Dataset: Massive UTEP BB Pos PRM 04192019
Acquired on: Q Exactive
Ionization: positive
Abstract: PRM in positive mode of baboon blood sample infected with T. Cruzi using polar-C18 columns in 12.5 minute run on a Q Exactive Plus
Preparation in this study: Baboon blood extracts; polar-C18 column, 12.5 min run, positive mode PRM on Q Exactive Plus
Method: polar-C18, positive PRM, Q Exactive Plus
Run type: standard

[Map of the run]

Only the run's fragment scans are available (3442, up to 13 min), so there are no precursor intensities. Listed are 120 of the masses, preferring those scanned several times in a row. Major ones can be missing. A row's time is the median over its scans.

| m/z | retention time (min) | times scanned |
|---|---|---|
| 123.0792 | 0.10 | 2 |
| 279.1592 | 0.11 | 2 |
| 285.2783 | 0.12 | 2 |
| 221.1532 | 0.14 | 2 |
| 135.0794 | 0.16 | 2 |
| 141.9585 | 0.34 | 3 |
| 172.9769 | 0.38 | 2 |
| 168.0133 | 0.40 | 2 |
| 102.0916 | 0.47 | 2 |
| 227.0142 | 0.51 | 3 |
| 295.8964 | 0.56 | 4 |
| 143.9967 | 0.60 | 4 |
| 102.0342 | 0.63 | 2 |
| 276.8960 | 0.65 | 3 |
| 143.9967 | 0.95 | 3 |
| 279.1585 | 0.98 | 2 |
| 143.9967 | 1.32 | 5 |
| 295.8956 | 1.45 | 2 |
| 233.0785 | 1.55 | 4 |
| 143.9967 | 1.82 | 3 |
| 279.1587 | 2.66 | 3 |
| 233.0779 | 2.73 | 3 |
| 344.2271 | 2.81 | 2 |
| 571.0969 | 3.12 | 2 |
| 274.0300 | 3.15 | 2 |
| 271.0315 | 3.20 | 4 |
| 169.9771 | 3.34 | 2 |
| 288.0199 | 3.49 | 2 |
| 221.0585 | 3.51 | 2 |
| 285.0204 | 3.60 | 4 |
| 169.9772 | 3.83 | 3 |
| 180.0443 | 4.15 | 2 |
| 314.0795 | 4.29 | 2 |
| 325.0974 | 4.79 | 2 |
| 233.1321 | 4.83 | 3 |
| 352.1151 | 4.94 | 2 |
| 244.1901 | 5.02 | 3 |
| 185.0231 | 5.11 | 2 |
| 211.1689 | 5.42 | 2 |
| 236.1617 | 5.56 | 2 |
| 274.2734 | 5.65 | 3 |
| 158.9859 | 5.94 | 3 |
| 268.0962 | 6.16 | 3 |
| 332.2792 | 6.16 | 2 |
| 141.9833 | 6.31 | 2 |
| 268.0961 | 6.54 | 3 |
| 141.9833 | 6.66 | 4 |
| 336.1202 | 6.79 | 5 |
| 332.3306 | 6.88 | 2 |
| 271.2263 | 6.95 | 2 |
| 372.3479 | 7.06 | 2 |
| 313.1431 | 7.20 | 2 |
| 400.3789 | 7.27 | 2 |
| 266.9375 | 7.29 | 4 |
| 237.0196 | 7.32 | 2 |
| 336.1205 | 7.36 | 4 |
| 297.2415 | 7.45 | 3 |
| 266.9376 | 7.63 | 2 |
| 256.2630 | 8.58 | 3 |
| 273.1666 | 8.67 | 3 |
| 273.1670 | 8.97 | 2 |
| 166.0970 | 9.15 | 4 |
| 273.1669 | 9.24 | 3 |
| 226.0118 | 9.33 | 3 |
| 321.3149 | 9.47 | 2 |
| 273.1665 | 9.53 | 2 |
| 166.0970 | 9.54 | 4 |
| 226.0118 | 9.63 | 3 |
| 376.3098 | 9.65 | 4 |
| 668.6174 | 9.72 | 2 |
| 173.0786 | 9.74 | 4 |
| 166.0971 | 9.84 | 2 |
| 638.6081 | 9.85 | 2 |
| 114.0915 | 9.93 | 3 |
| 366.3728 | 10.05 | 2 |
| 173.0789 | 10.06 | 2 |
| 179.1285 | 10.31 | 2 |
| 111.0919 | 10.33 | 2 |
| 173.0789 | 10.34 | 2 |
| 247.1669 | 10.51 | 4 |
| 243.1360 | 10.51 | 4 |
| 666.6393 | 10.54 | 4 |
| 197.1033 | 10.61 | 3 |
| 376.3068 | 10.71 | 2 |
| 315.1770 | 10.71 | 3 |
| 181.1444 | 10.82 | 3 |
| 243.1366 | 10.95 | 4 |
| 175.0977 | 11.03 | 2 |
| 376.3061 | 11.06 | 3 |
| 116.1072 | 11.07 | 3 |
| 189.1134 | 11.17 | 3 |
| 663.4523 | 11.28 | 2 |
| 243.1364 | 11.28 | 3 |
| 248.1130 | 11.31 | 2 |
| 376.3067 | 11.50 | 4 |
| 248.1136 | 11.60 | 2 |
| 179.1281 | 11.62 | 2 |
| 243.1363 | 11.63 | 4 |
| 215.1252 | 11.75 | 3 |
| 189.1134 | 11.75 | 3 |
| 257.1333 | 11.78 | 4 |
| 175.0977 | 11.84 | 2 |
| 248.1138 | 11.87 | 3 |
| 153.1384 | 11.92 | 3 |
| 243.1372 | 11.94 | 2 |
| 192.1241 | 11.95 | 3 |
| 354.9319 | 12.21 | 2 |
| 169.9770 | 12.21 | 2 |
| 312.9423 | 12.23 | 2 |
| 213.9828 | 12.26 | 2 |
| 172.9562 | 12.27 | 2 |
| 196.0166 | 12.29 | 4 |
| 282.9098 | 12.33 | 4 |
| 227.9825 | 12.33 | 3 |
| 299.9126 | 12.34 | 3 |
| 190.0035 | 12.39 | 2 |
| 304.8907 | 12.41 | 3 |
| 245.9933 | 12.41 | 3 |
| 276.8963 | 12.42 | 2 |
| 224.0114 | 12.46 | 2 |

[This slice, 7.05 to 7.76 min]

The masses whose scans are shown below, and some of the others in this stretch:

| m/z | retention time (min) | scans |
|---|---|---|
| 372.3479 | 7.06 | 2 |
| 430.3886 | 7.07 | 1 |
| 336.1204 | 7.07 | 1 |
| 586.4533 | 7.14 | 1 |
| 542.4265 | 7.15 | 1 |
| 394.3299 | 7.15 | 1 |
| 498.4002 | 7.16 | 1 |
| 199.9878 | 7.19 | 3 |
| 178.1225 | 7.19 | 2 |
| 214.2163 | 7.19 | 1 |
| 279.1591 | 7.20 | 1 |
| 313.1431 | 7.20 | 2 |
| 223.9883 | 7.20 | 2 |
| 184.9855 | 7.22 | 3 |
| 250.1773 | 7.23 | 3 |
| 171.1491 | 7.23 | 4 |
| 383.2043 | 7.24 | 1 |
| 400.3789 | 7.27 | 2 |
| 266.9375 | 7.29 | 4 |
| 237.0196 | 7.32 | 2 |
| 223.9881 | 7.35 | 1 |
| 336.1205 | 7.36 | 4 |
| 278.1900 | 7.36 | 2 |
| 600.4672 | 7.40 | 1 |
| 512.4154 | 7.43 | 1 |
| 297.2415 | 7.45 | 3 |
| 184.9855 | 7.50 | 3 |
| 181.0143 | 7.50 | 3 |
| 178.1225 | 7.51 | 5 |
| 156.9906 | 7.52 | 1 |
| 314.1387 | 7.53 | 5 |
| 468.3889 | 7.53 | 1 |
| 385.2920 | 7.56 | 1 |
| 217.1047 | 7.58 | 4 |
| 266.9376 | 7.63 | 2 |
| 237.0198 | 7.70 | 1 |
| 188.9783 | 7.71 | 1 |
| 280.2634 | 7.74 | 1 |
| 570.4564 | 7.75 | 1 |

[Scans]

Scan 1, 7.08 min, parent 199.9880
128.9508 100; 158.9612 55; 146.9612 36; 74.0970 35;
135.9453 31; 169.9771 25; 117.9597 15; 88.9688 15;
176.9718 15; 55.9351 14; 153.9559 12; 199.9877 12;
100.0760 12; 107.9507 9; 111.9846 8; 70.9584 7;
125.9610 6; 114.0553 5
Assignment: Likely iron adduct ion: FeC5H8N2O3+. Estimated probability 0.93.

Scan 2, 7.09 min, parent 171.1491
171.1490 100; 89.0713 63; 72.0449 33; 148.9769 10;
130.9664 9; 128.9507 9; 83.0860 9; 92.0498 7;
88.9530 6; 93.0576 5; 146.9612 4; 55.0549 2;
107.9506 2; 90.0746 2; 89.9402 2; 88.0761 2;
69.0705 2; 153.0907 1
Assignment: Tentatively 3-Cyclohexyl-1,1-dimethylurea, CN(C)C(=O)NC1CCCCC1 (C9H18N2O, [M+H]+). Estimated probability 0.52.
Peaks:
  72.0449 C3H6NO+ (loss of C6H13N)
  83.0860 C6H11+ (loss of C3H8N2O)
  89.0713 C3H9N2O+ (loss of C6H10)
  92.0498 C6H6N+
  171.1490 C9H19N2O+ precursor
Candidates for C9H18N2O [M+H]+, with the chance of each:
  3-Cyclohexyl-1,1-dimethylurea, CN(C)C(=O)NC1CCCCC1: 0.52
  not listed: 0.48

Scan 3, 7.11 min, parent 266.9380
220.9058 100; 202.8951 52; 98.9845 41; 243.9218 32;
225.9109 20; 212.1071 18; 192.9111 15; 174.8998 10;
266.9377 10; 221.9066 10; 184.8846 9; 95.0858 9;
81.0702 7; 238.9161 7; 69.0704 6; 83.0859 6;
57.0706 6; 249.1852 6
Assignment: Small ions: 57.0706 C4H9+. No confident formula. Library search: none.

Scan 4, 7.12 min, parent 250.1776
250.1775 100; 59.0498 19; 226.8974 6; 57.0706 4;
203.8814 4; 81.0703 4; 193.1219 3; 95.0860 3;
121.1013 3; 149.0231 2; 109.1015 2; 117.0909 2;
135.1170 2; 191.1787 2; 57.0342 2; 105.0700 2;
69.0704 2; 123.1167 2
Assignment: C13H25NNaO2+; most likely C13H25NO2 as [M+Na]+. No structure assigned. Another ion of the same compound would help confirm this. Estimated probability 0.79.
Peaks:
  57.0342 C3H5O+
  57.0706 C4H9+
  59.0498 C3H7O+
  69.0704 C5H9+
  81.0703 C6H9+
  95.0860 C7H11+
  105.0700 C8H9+
  109.1015 C8H13+
  117.0909 C6H13O2+
  121.1013 C9H13+
  123.1167 C9H15+
  135.1170 C10H15+
  250.1775 C13H25NNaO2+ precursor

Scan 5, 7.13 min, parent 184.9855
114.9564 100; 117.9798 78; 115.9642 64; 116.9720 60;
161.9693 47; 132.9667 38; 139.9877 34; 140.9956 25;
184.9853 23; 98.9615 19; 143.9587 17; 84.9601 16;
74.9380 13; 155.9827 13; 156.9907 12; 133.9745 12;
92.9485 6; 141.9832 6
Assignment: Likely inorganic or metal-containing ion. Estimated probability 0.80.

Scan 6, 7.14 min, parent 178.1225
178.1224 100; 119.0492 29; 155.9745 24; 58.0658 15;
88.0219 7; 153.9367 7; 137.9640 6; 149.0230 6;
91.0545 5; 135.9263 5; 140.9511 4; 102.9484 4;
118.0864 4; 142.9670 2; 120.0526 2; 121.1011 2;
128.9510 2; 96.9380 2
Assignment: Composition C11H16NO+; not identified further.

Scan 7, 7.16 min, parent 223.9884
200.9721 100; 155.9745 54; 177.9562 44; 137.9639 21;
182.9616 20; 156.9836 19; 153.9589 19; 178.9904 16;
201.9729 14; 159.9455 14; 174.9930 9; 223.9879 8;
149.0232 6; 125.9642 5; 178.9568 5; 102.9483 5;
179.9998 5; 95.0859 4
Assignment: Likely inorganic or metal-containing ion. Estimated probability 0.80.

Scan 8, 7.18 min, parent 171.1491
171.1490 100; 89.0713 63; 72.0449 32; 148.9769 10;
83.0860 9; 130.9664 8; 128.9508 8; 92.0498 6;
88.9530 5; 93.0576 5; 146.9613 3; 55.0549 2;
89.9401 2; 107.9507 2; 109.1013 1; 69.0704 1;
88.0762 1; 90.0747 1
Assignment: Tentatively 3-Cyclohexyl-1,1-dimethylurea, CN(C)C(=O)NC1CCCCC1 (C9H18N2O, [M+H]+). Estimated probability 0.52.
Peaks:
  72.0449 C3H6NO+ (loss of C6H13N)
  83.0860 C6H11+ (loss of C3H8N2O)
  89.0713 C3H9N2O+ (loss of C6H10)
  92.0498 C6H6N+
  171.1490 C9H19N2O+ precursor
Candidates for C9H18N2O [M+H]+, with the chance of each:
  3-Cyclohexyl-1,1-dimethylurea, CN(C)C(=O)NC1CCCCC1: 0.52
  not listed: 0.48

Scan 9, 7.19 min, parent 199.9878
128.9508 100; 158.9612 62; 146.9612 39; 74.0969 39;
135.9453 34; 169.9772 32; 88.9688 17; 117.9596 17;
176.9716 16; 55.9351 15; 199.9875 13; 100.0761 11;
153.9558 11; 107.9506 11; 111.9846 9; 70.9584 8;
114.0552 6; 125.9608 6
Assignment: Likely iron adduct ion: FeC5H8N2O3+. Estimated probability 0.93.

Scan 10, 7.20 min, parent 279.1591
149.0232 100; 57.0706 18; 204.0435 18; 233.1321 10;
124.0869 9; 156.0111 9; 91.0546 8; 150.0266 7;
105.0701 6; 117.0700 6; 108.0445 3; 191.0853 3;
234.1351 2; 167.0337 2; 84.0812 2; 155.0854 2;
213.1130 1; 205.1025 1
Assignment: Tentative formulas, best first: C16H23O4+ 0.69. If right, neutral C16H22O4, [M+H]+. Assuming C16H23O4+: peaks explained: 149.0232 C8H5O3+, 117.0700 C9H9+, 105.0701 C8H9+, 91.0546 C7H7+, 57.0706 C4H9+. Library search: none.

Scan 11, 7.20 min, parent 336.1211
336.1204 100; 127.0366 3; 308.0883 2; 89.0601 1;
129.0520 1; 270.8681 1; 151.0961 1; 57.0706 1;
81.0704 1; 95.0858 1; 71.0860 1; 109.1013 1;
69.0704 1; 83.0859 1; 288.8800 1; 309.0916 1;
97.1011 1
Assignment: Tentatively Coumarin 314, CCOC(=O)c1cc2cc3c4c(c2oc1=O)CCCN4CCC3 (C18H19NO4, [M+Na]+). Another ion of the same compound would help confirm this. Estimated probability 0.50.
Peaks:
  57.0706 C4H9+
  69.0704 C5H9+
  71.0860 C5H11+
  81.0704 C6H9+
  83.0859 C6H11+
  95.0858 C7H11+
  97.1011 C7H13+
  109.1013 C8H13+
  127.0366 C4H8NaO3+
  129.0520 C4H10NaO3+
  336.1204 C18H19NNaO4+ precursor

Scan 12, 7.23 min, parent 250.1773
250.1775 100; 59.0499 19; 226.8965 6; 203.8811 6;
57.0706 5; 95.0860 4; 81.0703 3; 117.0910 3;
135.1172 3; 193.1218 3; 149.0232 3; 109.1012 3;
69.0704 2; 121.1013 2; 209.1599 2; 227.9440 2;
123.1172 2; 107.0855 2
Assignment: Composition C13H25NNaO2+; not identified further. Another ion of the same compound would help confirm this. Estimated probability 0.97.
Peaks:
  57.0706 C4H9+
  59.0499 C3H7O+
  69.0704 C5H9+
  81.0703 C6H9+
  95.0860 C7H11+
  107.0855 C8H11+
  109.1012 C8H13+
  117.0910 C6H13O2+
  121.1013 C9H13+
  123.1172 C9H15+
  135.1172 C10H15+
  250.1775 C13H25NNaO2+ precursor

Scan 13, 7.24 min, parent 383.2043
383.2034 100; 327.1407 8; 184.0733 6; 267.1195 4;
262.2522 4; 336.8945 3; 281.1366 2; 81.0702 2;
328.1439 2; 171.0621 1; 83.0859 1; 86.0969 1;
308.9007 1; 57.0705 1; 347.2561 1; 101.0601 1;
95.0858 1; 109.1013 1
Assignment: Small ions: 109.1013 C8H13+, 101.0601 C5H9O2+, 95.0858 C7H11+, 86.0969 C5H12N+, 83.0859 C6H11+, 81.0702 C6H9+, 57.0705 C4H9+. No confident formula. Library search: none.

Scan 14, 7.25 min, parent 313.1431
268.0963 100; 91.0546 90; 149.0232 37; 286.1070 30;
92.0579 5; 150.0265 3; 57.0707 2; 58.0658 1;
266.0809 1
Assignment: [M+H]+ of C19H20O4; probably Benzyl butyl phthalate, CCCCOC(=O)c1ccccc1C(=O)OCc1ccccc1 or a near isomer. Much of the strong signal is not assigned to this ion.

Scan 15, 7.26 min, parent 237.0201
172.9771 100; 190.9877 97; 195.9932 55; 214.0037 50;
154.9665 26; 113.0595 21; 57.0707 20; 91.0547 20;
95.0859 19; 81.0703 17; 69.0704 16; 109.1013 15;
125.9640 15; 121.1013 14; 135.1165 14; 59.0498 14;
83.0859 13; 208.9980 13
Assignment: Likely iron adduct ion: FeC10H13O3+. Estimated probability 0.74.

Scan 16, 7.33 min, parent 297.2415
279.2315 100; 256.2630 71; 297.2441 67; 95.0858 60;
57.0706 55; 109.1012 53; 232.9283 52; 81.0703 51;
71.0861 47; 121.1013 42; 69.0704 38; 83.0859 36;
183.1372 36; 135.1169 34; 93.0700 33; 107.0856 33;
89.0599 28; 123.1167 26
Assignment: Composition C18H33O3+; not identified further. Estimated probability 0.99.
Peaks:
  57.0706 C4H9+
  69.0704 C5H9+
  71.0861 C5H11+
  81.0703 C6H9+
  83.0859 C6H11+
  93.0700 C7H9+
  95.0858 C7H11+
  107.0856 C8H11+
  109.1012 C8H13+
  121.1013 C9H13+
  123.1167 C9H15+
  135.1169 C10H15+
  279.2315 C18H31O2+ (loss of H2O)
  297.2441 C18H33O3+ precursor

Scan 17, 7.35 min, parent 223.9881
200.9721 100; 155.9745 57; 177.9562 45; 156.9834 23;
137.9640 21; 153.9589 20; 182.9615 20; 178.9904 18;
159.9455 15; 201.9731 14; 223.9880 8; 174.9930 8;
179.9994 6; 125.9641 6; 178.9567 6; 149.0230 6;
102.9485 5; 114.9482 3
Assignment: Likely inorganic or metal-containing ion. Estimated probability 0.80.

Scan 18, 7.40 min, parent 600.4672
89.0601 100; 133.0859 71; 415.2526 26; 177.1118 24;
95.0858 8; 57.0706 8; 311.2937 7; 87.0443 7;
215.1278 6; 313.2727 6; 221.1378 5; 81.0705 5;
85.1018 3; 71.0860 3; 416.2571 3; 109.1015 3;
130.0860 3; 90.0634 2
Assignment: [M+NH4]+ of C30H62O10; probably Polidocanol, CCCCCCCCCCCCOCCOCCOCCOCCOCCOCCOCCOCCOCCO or a near isomer. Estimated probability 0.83. Likely class: Organooxygen compounds.
Peaks:
  57.0706 C4H9+
  81.0705 C6H9+
  87.0443 C4H7O2+
  89.0601 C4H9O2+
  95.0858 C7H11+
  133.0859 C6H13O3+
  177.1118 C8H17O4+
  215.1278 C11H19O4+
  221.1378 C10H21O5+
  311.2937 C20H39O2+
  415.2526 C18H39O10+

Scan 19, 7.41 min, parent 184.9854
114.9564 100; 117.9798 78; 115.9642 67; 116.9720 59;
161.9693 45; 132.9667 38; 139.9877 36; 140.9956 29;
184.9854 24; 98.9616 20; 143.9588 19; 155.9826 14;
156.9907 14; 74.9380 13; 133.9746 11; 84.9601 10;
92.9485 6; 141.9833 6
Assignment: Likely inorganic or metal-containing ion. Estimated probability 0.80.

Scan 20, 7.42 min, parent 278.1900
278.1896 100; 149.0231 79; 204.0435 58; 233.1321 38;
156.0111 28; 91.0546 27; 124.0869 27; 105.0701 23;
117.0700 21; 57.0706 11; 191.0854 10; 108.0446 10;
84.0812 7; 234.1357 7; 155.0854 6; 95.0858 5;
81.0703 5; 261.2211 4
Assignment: Composition C20H24N+; not identified further.

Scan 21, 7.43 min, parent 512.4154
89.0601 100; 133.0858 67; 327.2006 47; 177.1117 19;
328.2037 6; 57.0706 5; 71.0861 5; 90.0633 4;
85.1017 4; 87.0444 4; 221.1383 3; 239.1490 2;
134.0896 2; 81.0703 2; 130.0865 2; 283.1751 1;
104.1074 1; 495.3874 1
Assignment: C26H58NO8+; most likely C26H54O8 as [M+NH4]+. No structure assigned. Estimated probability 0.95. Likely class: Organooxygen compounds.
Peaks:
  57.0706 C4H9+
  71.0861 C5H11+
  89.0601 C4H9O2+
  133.0858 C6H13O3+
  177.1117 C8H17O4+
  327.2006 C14H31O8+

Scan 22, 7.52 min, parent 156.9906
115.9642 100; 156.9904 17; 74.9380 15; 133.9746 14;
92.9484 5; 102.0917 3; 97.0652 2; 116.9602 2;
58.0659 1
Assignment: Likely inorganic or metal-containing ion. Estimated probability 0.80.

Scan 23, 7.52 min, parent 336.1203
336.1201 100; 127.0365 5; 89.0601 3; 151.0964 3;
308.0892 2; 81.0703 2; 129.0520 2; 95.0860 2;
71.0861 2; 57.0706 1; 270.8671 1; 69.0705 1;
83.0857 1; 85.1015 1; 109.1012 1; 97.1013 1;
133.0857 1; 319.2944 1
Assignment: [M+Na]+ of C18H19NO4, probably Coumarin 314, CCOC(=O)c1cc2cc3c4c(c2oc1=O)CCCN4CCC3. Estimated probability 0.82. Likely class: Coumarins and derivatives. Another ion of the same compound would help confirm this.
Peaks:
  57.0706 C4H9+
  69.0705 C5H9+
  71.0861 C5H11+
  81.0703 C6H9+
  83.0857 C6H11+
  85.1015 C6H13+
  95.0860 C7H11+
  97.1013 C7H13+
  109.1012 C8H13+
  127.0365 C4H8NaO3+
  129.0520 C4H10NaO3+
  308.0892 C16H15NNaO4+ (loss of C2H4)
  336.1201 C18H19NNaO4+ precursor

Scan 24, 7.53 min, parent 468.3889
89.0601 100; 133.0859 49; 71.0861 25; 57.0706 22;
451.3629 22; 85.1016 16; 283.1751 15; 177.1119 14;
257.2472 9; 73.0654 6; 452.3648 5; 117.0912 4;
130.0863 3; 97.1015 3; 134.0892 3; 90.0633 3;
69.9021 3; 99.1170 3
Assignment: Tentatively Hexaethylene glycol monododecyl ether, CCCCCCCCCCCCOCCOCCOCCOCCOCCOCCO or a related isomer (C24H50O7, [M+NH4]+). Estimated probability 0.57. Likely class: Organooxygen compounds.
Peaks:
  57.0706 C4H9+
  71.0861 C5H11+
  73.0654 C4H9O+
  85.1016 C6H13+
  257.2472 C16H33O2+
  283.1751 C12H27O7+
  451.3629 C24H51O7+ (loss of NH3)

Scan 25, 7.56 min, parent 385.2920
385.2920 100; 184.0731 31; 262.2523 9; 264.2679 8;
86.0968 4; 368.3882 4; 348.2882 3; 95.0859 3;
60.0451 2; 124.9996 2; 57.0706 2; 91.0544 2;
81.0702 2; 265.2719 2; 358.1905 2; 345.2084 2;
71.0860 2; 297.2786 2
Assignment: Small ions: 95.0859 C7H11+, 91.0544 C7H7+, 86.0968 C5H12N+, 81.0702 C6H9+, 71.0860 C5H11+, 60.0451 C2H6NO+, 57.0706 C4H9+. No confident formula. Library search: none.

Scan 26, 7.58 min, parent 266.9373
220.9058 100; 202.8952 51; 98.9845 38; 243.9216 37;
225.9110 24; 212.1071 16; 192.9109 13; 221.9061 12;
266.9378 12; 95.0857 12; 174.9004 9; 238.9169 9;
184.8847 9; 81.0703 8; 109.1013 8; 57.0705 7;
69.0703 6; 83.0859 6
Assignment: Small ions: 57.0705 C4H9+. No confident formula. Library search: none.

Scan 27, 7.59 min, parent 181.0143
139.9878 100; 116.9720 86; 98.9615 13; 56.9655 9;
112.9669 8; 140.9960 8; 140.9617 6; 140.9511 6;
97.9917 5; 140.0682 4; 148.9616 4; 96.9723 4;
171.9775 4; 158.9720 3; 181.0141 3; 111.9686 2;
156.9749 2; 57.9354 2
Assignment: Likely inorganic or metal-containing ion. Estimated probability 0.80.

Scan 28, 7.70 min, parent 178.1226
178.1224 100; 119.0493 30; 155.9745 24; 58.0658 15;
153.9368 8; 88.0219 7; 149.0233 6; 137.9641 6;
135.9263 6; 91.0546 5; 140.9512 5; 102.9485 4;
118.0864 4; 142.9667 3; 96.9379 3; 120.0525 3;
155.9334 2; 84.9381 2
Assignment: C11H16NO+; most likely C11H16NO as [M]+. No structure assigned.

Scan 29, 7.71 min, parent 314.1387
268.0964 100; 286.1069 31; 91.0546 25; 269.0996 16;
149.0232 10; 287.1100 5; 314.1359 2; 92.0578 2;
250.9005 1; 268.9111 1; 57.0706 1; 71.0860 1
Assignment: [M+H]+ of C18H19NO4, probably Coumarin 314, CCOC(=O)c1cc2cc3c4c(c2oc1=O)CCCN4CCC3. Estimated probability 0.88. Likely class: Coumarins and derivatives.
Peaks:
  91.0546 C7H7+ benzyl/tropylium
  149.0232 C8H5O3+
  268.0964 C16H14NO3+ (loss of C2H6O)
  286.1069 C16H16NO4+ (loss of C2H4)
  314.1359 C18H20NO4+ precursor
Candidates for C18H19NO4 [M+H]+, with the chance of each:
  Coumarin 314, CCOC(=O)c1cc2cc3c4c(c2oc1=O)CCCN4CCC3: 0.88
  not listed: 0.12

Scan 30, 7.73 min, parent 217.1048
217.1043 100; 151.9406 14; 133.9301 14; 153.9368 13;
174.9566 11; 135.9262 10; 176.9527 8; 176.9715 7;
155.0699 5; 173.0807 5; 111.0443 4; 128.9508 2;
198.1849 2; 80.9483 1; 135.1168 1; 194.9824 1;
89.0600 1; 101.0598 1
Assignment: Small ions: 89.0600 C4H9O2+. No confident formula. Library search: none.

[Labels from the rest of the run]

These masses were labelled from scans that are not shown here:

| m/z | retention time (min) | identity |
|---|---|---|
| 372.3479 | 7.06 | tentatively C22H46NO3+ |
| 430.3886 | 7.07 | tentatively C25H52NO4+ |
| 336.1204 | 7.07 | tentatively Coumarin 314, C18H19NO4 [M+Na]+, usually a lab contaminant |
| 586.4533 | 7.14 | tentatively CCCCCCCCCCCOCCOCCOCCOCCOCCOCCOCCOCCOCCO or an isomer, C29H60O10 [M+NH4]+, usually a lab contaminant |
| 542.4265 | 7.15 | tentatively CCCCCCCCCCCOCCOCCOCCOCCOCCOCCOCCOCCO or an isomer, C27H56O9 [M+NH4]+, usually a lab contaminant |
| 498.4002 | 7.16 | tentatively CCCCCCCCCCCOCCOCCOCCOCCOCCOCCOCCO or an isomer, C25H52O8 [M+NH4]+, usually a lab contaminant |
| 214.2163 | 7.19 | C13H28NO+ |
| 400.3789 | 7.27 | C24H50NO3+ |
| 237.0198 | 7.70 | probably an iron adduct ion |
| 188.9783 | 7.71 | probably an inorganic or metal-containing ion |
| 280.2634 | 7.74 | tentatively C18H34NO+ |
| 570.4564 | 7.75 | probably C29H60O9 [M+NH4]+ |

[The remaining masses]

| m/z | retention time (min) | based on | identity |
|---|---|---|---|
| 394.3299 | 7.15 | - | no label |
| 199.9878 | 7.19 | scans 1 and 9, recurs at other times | probably an iron adduct ion (perhaps background, or a peak's tail) |
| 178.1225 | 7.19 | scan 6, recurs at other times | probably C11H16NO+ (perhaps background, or a peak's tail) |
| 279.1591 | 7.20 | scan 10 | no label |
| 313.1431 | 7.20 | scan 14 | likely Benzyl butyl phthalate or an isomer, C19H20O4 [M+H]+ (the spectrum may be mixed), usually a lab contaminant |
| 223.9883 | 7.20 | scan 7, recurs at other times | probably an inorganic or metal-containing ion (perhaps background, or a peak's tail) |
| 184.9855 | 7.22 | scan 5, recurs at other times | probably an inorganic or metal-containing ion (perhaps background, or a peak's tail) |
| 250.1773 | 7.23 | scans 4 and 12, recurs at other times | probably C13H25NO2 [M+Na]+ (perhaps background, or a peak's tail) |
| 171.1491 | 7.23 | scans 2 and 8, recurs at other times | tentatively 3-Cyclohexyl-1,1-dimethylurea, C9H18N2O [M+H]+ (perhaps background, or a peak's tail) |
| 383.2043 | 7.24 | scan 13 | no label |
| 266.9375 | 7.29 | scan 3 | no label |
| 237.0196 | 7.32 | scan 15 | probably an iron adduct ion |
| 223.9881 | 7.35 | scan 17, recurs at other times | probably an inorganic or metal-containing ion (perhaps background, or a peak's tail) |
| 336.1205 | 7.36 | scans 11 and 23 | likely Coumarin 314, C18H19NO4 [M+Na]+, usually a lab contaminant |
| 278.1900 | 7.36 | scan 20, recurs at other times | probably C20H24N+ (perhaps background, or a peak's tail) |
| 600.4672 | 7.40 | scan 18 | likely Polidocanol or an isomer, C30H62O10 [M+NH4]+, usually a lab contaminant |
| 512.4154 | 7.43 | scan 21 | probably C26H54O8 [M+NH4]+ |
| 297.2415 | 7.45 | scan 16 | C18H33O3+ |
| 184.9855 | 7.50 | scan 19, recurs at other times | probably an inorganic or metal-containing ion (perhaps background, or a peak's tail) |
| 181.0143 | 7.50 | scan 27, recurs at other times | probably an inorganic or metal-containing ion (perhaps background, or a peak's tail) |
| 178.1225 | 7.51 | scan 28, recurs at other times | probably C11H16NO [M]+ (perhaps background, or a peak's tail) |
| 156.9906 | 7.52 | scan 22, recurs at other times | probably an inorganic or metal-containing ion (perhaps background, or a peak's tail) |
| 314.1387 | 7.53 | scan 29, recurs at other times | likely Coumarin 314, C18H19NO4 [M+H]+, usually a lab contaminant (perhaps background, or a peak's tail) |
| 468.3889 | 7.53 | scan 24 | tentatively Hexaethylene glycol monododecyl ether or an isomer, C24H50O7 [M+NH4]+, usually a lab contaminant |
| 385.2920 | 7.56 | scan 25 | no label |
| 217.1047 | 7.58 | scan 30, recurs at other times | no label (perhaps background, or a peak's tail) |
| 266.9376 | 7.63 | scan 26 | no label |